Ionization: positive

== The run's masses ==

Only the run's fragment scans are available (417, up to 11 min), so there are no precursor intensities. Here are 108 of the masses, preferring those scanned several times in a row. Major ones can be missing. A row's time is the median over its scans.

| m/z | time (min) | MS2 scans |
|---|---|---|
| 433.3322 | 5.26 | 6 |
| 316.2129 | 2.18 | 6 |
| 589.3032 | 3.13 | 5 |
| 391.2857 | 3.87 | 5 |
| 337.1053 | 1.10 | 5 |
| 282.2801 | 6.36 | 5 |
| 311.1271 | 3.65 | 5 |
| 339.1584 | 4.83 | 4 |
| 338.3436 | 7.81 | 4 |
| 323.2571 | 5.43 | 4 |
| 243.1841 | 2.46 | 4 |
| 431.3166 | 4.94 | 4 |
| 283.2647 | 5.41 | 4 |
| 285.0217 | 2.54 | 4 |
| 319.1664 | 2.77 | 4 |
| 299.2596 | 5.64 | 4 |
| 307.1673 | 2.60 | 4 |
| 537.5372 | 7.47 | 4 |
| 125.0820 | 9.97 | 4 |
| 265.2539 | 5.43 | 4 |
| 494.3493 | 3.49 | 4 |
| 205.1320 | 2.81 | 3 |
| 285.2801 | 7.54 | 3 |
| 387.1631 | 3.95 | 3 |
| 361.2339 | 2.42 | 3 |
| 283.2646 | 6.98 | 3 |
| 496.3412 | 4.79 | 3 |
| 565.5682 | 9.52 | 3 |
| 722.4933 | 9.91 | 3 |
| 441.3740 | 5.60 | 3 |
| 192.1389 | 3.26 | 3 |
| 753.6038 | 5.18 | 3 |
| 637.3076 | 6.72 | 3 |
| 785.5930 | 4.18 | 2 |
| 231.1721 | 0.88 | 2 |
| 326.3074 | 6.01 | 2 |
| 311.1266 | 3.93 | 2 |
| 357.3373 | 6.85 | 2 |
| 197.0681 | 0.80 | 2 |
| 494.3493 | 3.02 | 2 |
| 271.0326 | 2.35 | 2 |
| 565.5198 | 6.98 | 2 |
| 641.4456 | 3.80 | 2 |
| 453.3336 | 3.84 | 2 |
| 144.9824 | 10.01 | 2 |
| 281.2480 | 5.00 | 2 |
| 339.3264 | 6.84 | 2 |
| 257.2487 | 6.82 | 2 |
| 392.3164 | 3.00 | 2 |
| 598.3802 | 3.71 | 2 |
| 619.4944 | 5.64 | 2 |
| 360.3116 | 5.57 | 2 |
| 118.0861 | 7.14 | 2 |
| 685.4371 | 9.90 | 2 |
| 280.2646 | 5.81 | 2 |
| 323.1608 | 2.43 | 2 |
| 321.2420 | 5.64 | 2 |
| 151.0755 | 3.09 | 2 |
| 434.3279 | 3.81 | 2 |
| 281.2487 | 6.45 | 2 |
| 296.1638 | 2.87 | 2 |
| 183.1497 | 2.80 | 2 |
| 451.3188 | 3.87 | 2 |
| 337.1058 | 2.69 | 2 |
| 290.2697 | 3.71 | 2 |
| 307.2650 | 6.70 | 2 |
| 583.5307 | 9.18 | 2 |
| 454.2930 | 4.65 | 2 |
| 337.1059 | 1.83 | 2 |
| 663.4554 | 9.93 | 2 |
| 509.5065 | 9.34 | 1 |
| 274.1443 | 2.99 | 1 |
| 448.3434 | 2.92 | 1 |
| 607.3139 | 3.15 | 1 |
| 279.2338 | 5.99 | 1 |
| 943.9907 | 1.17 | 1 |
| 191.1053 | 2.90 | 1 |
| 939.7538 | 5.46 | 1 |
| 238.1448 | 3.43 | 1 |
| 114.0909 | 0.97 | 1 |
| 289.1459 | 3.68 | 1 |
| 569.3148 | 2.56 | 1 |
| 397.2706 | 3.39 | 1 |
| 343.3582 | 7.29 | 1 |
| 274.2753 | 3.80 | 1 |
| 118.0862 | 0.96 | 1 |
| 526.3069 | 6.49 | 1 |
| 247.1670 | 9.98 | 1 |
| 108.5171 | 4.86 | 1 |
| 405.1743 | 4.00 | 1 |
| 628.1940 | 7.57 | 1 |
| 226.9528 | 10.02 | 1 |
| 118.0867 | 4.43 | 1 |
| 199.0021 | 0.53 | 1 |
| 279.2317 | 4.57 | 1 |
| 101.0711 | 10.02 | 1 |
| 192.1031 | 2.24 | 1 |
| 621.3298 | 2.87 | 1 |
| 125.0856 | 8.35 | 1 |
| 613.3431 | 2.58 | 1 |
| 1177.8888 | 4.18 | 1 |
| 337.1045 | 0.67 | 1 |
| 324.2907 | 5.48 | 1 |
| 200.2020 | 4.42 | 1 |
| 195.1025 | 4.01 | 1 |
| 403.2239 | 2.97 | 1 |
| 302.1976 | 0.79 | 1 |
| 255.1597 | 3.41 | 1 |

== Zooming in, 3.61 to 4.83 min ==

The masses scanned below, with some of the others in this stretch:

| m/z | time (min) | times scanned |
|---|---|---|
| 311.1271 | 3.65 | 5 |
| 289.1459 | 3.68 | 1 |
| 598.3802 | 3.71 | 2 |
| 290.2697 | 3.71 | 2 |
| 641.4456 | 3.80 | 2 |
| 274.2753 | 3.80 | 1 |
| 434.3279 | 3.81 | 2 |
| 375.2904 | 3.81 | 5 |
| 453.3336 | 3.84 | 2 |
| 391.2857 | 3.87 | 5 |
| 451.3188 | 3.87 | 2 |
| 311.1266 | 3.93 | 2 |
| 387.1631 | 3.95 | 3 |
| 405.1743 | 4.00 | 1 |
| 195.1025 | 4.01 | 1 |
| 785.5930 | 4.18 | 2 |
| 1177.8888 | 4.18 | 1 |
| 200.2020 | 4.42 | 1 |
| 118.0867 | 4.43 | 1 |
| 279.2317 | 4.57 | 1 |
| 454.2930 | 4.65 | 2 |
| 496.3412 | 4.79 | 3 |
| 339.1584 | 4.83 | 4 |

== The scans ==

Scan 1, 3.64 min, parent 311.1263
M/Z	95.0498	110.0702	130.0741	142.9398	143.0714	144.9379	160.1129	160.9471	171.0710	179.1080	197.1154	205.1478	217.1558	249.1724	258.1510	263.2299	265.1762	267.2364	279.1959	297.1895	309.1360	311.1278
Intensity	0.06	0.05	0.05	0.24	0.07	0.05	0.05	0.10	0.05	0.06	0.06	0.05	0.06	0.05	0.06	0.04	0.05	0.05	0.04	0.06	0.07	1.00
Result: Small ions: 160.1129 C11H14N+, 143.0714 C7H11O3+, 95.0498 C6H7O+. No confident formula. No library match.

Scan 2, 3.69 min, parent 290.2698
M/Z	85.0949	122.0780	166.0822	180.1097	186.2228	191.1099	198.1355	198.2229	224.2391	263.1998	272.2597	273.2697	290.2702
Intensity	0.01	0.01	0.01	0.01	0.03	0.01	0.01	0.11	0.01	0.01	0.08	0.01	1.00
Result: Tentatively 2-(dodecylamino)-2-(hydroxymethyl)propane-1,3-diol, CCCCCCCCCCCCNC(CO)(CO)CO or a related isomer (C16H35NO3, [M+H]+). (p = 0.64). Class: Organonitrogen compounds.
Annotated peaks:
  290.2702: C16H36NO3+ (precursor)
  272.2597: C16H34NO2+ (loss of H2O)
  224.2391: C15H30N+
  198.2229: C13H28N+ (loss of C3H8O3)
  186.2228: C12H28N+

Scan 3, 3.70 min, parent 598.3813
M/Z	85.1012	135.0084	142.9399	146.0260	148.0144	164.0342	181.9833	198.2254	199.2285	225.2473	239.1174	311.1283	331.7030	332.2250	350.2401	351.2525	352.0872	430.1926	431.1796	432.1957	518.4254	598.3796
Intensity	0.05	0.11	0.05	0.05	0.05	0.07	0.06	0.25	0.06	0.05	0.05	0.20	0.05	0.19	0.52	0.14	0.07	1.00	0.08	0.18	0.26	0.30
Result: Losses from the precursor: SO3 to 518.4254. Small ions: 85.1012 C6H13+. No confident formula. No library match.

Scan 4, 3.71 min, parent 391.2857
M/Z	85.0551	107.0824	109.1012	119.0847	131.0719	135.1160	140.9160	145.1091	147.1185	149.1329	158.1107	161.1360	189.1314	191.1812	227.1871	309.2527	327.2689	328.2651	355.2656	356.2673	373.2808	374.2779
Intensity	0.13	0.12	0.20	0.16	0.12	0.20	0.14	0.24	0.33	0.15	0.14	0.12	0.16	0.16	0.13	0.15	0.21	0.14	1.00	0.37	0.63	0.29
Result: Ion formula C24H39O4+; adduct and structure open.

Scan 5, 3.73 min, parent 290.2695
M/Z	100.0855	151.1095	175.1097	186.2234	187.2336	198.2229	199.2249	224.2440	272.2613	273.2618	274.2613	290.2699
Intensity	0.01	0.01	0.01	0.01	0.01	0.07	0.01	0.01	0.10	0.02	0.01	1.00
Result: Best ion formula, uncertain: C16H36NO3+. A better scan would help confirm this.

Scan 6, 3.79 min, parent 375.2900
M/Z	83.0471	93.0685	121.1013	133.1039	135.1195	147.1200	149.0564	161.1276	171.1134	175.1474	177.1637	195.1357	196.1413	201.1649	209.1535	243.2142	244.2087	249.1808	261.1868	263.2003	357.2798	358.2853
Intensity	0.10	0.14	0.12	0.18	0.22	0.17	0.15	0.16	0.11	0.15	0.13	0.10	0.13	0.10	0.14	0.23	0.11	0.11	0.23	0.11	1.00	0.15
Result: Ion formula C24H39O3+; adduct and structure open. (p = 1.00).
Annotated peaks:
  357.2798: C24H37O2+ (loss of H2O)
  263.2003: C17H27O2+
  261.1868: C17H25O2+
  209.1535: C13H21O2+
  201.1649: C15H21+
  177.1637: C13H21+
  175.1474: C13H19+
  121.1013: C9H13+

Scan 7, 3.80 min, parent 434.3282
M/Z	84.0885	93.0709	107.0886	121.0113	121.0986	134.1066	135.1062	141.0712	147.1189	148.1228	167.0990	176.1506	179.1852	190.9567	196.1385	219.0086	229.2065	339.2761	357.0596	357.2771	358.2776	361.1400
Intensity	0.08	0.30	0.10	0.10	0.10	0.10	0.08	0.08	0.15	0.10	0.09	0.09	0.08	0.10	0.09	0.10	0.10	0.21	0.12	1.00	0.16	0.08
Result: Best ion formula, uncertain: C26H44NO4+. (p = 0.80).
Annotated peaks:
  357.2771: C24H37O2+ (loss of C2H7NO2)
  141.0712: C11H9+
  93.0709: C7H9+

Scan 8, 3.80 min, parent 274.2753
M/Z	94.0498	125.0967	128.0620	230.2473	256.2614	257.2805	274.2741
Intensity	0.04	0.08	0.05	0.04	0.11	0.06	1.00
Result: Best ion formula, uncertain: C16H36NO2+.

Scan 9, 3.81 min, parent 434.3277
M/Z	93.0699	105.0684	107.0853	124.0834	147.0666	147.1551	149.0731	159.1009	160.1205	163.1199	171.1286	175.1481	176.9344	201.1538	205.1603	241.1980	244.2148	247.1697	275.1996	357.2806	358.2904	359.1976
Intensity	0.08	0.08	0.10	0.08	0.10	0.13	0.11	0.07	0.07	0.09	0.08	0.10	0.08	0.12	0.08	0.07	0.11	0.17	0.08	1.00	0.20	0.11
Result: Ion C26H44NO4+, likely [M+NH4]+ of C26H40O4; structure open. (p = 0.75).
Annotated peaks:
  357.2806: C24H37O2+ (loss of C2H7NO2)
  275.1996: C18H27O2+
  247.1697: C16H23O2+
  205.1603: C14H21O+
  175.1481: C13H19+
  159.1009: C8H15O3+
  147.0666: C6H11O4+
  107.0853: C8H11+
  93.0699: C7H9+
Candidates for C26H40O4 [M+NH4]+, with the chance of each:
  0.34 CC(=O)OC1CCC2(C)C(=CCC3C2CCC2(C)C(C(C)CCC(=O)O)CCC32)C1
  0.12 CC(=O)OC1CCC2(C)C3=CCC4(C)C(C(C)CCC(=O)O)CCC4C3CCC2C1
  0.08 COC(=O)CCC(C)C1CCC2C3CC=C4CC(OC(C)=O)CCC4C3CCC12C
  0.06 COC(=O)CCCC1CCC2C3CC=C4CC(OC(C)=O)CCC4(C)C3CCC12C
  0.40 other

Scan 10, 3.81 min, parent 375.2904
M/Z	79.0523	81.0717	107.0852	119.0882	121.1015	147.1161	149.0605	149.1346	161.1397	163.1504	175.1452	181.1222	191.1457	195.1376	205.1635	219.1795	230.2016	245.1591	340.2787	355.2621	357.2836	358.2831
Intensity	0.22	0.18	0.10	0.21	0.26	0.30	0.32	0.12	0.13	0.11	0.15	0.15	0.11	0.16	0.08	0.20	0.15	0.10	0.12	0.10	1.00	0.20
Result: Ion formula C24H39O3+; adduct and structure open.

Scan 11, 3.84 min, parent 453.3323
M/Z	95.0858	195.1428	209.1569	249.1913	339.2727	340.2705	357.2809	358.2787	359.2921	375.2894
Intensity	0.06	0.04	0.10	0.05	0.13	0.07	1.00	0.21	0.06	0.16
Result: Best ion formula, uncertain: C25H45N2O5+. (p = 0.60).
Annotated peaks:
  375.2894: C24H39O3+ (loss of CH6N2O2)
  359.2921: C19H39N2O4+ (loss of C6H6O)
  357.2809: C24H37O2+
  95.0858: C7H11+

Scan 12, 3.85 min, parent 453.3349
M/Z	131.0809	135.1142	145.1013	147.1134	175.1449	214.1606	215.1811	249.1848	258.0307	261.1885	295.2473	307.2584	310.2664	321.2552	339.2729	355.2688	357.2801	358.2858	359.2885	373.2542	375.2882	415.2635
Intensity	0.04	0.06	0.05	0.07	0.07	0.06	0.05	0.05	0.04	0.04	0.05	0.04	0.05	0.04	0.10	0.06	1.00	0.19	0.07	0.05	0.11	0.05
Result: Best ion formula, uncertain: C30H45O3+. (p = 0.66).
Annotated peaks:
  375.2882: C24H39O3+ (loss of C6H6)
  373.2542: C27H33O+
  357.2801: C24H37O2+ (loss of C6H8O)
  249.1848: C16H25O2+
  215.1811: C16H23+
  145.1013: C11H13+

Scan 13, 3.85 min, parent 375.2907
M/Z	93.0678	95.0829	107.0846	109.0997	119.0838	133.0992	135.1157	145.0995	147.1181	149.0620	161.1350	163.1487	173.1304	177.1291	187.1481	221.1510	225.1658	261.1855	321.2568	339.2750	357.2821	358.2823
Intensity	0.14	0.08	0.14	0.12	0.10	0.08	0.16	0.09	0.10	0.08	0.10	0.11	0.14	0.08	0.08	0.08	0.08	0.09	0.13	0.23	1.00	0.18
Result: Ion formula C24H39O3+; adduct and structure open.

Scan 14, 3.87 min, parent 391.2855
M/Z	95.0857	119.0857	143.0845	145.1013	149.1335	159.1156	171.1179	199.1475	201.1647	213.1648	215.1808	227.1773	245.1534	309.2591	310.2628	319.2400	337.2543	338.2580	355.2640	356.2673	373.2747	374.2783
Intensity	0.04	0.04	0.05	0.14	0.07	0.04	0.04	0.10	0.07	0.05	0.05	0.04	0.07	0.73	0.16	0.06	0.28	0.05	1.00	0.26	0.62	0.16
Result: C24H38O4, [M+H]+: 12-Ketolithocholic acid or an isomer (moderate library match). CC(CCC(=O)O)C1CCC2C3CCC4CC(O)CCC4(C)C3CC(=O)C12C.
Annotated peaks:
  373.2747: C24H37O3+ (loss of H2O)
  355.2640: C24H35O2+ (loss of 2 H2O)
  337.2543: C24H33O+ (loss of 3 H2O)
  309.2591: C23H33+
  245.1534: C16H21O2+
  215.1808: C16H23+
  213.1648: C16H21+
  201.1647: C15H21+
  199.1475: C15H19+
  149.1335: C11H17+
  145.1013: C11H13+

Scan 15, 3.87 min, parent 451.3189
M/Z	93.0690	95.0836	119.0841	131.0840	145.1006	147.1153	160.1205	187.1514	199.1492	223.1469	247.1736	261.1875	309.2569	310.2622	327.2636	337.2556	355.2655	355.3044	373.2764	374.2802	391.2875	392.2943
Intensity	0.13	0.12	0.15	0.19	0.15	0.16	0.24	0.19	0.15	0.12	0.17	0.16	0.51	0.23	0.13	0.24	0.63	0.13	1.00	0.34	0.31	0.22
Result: No confident formula. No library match.

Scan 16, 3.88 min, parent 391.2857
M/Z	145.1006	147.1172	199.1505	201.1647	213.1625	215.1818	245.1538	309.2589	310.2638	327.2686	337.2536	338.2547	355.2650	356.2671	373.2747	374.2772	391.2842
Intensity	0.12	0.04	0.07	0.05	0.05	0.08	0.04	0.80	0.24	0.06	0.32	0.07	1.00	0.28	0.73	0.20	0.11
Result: Level 2: 12-Ketolithocholic acid | C24H38O4 | [M+H]+ | C12(C)CCC(O)CC1CCC1C2CC(=O)C2(C)C(C(C)CCC(=O)O)CCC12.
Annotated peaks:
  391.2842: C24H39O4+ (precursor)
  373.2747: C24H37O3+ (loss of H2O)
  355.2650: C24H35O2+ (loss of 2 H2O)
  337.2536: C24H33O+ (loss of 3 H2O)
  327.2686: C23H35O+ (loss of CH2O2 + H2O)
  309.2589: C23H33+
  245.1538: C16H21O2+
  201.1647: C15H21+
  145.1006: C11H13+

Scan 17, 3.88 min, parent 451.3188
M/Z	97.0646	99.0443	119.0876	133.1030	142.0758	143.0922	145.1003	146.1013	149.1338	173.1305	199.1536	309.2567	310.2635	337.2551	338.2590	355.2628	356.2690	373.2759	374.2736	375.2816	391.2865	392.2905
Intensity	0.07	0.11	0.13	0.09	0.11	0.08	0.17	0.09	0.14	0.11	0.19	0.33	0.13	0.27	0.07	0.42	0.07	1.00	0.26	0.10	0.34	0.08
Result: Small ions: 149.1338 C11H17+, 143.0922 C5H11N4O+. No confident formula. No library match.

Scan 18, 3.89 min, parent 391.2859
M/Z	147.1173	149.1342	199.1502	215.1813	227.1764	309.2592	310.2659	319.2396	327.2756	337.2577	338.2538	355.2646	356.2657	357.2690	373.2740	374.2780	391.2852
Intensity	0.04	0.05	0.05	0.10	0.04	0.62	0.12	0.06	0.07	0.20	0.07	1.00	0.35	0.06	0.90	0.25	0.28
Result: Ion formula C24H39O4+; adduct and structure open. A better scan would help confirm this. (p = 0.98).
Annotated peaks:
  391.2852: C24H39O4+ (precursor)
  373.2740: C24H37O3+ (loss of H2O)
  355.2646: C24H35O2+ (loss of 2 H2O)
  310.2659: C23H34+•
  309.2592: C23H33+
  215.1813: C16H23+
  147.1173: C11H15+

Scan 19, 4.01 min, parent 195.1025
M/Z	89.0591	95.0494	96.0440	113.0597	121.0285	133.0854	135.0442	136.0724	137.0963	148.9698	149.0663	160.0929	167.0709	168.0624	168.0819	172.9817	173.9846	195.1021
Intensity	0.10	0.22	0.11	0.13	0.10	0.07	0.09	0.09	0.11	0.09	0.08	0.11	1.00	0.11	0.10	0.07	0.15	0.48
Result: Ion C11H15O3+, likely [M+H]+ of C11H14O3; structure open. (p = 0.80).
Annotated peaks:
  195.1021: C11H15O3+ (precursor)
  167.0709: C9H11O3+ (loss of C2H4)
  137.0963: C9H13O+ (loss of C2H2O2)
  135.0442: C8H7O2+ (loss of C3H8O)
  121.0285: C7H5O2+ (loss of C4H10O)
  113.0597: C6H9O2+ (loss of C5H6O)
  95.0494: C6H7O+

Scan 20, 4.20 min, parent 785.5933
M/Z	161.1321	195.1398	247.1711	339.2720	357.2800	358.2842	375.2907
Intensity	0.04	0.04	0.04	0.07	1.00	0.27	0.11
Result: Ion formula C48H81O8+; adduct and structure open. (p = 1.00).
Annotated peaks:
  375.2907: C24H39O3+
  357.2800: C24H37O2+
  247.1711: C16H23O2+
  161.1321: C12H17+

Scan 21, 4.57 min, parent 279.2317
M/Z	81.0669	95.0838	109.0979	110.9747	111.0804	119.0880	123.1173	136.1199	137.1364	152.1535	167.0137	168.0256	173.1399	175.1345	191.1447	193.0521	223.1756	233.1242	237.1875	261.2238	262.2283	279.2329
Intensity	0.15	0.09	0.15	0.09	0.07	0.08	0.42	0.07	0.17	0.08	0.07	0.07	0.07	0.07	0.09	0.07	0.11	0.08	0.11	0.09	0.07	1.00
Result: Ion formula C18H31O2+; adduct and structure open.

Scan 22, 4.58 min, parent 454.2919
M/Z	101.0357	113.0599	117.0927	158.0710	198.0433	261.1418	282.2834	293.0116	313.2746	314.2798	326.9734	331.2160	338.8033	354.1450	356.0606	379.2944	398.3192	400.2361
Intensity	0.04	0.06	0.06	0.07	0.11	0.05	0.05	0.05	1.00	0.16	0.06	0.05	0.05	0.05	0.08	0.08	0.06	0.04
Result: Fragments are those of a lysophosphatidylethanolamine. Mass fits LPE 16:0, C21H44NO7P, as [M+H]+. The spectrum gives chain length, not branching or attachment site.
Annotated peaks:
  313.2746: C19H37O3+
  198.0433: C9H11O3P+•
  113.0599: C6H9O2+

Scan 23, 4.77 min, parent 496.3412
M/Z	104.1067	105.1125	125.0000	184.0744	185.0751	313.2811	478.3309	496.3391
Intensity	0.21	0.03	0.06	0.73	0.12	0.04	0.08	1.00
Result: Level 3: LPC 16:0 | C24H50NO7P | [M+H]+.
Annotated peaks:
  496.3391: C24H51NO7P+ (precursor)
  478.3309: C24H49NO6P+ (loss of H2O)
  184.0744: C5H15NO4P+
  125.0000: C2H6O4P+
  104.1067: C5H14NO+

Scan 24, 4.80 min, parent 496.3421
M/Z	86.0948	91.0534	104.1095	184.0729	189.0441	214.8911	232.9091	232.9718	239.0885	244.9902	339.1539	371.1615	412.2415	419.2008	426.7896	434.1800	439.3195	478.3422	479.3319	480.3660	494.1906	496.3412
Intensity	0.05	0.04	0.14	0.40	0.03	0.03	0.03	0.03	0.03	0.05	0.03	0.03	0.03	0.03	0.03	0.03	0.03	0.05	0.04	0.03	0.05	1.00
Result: Best ion formula, uncertain: C24H51NO7P+. (p = 0.89).
Annotated peaks:
  496.3412: C24H51NO7P+ (precursor)
  439.3195: C22H48O6P+ (loss of C2H3NO)
  184.0729: C5H15NO4P+
  91.0534: C7H7+

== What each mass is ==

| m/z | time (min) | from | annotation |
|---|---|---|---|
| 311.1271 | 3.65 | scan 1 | unassigned |
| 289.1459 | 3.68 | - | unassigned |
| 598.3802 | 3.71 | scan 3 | unassigned |
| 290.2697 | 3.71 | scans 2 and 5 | tentatively 2-(dodecylamino)-2-(hydroxymethyl)propane-1,3-diol or an isomer, C16H35NO3 [M+H]+, usually a lab contaminant |
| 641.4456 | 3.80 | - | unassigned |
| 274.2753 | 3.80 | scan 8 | tentatively C16H36NO2+ |
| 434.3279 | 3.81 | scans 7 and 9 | probably C26H40O4 [M+NH4]+ |
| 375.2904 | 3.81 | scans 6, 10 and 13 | C24H39O3+ |
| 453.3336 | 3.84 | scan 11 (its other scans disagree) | tentatively C25H45N2O5+ |
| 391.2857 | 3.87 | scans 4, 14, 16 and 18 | putatively 12-Ketolithocholic acid, C24H38O4 [M+H]+ |
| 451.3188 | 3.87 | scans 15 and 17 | unassigned |
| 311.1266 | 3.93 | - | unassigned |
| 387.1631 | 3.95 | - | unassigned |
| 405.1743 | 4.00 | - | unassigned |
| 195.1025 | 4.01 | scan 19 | probably C11H14O3 [M+H]+ |
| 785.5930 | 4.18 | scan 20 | C48H81O8+ |
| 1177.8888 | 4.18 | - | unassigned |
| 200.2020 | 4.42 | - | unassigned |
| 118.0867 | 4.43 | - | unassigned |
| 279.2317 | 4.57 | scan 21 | probably C18H31O2+ |
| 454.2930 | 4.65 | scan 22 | LPE 16:0, C21H44NO7P [M+H]+ |
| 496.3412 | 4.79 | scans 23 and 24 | LPC 16:0, C24H50NO7P [M+H]+ |
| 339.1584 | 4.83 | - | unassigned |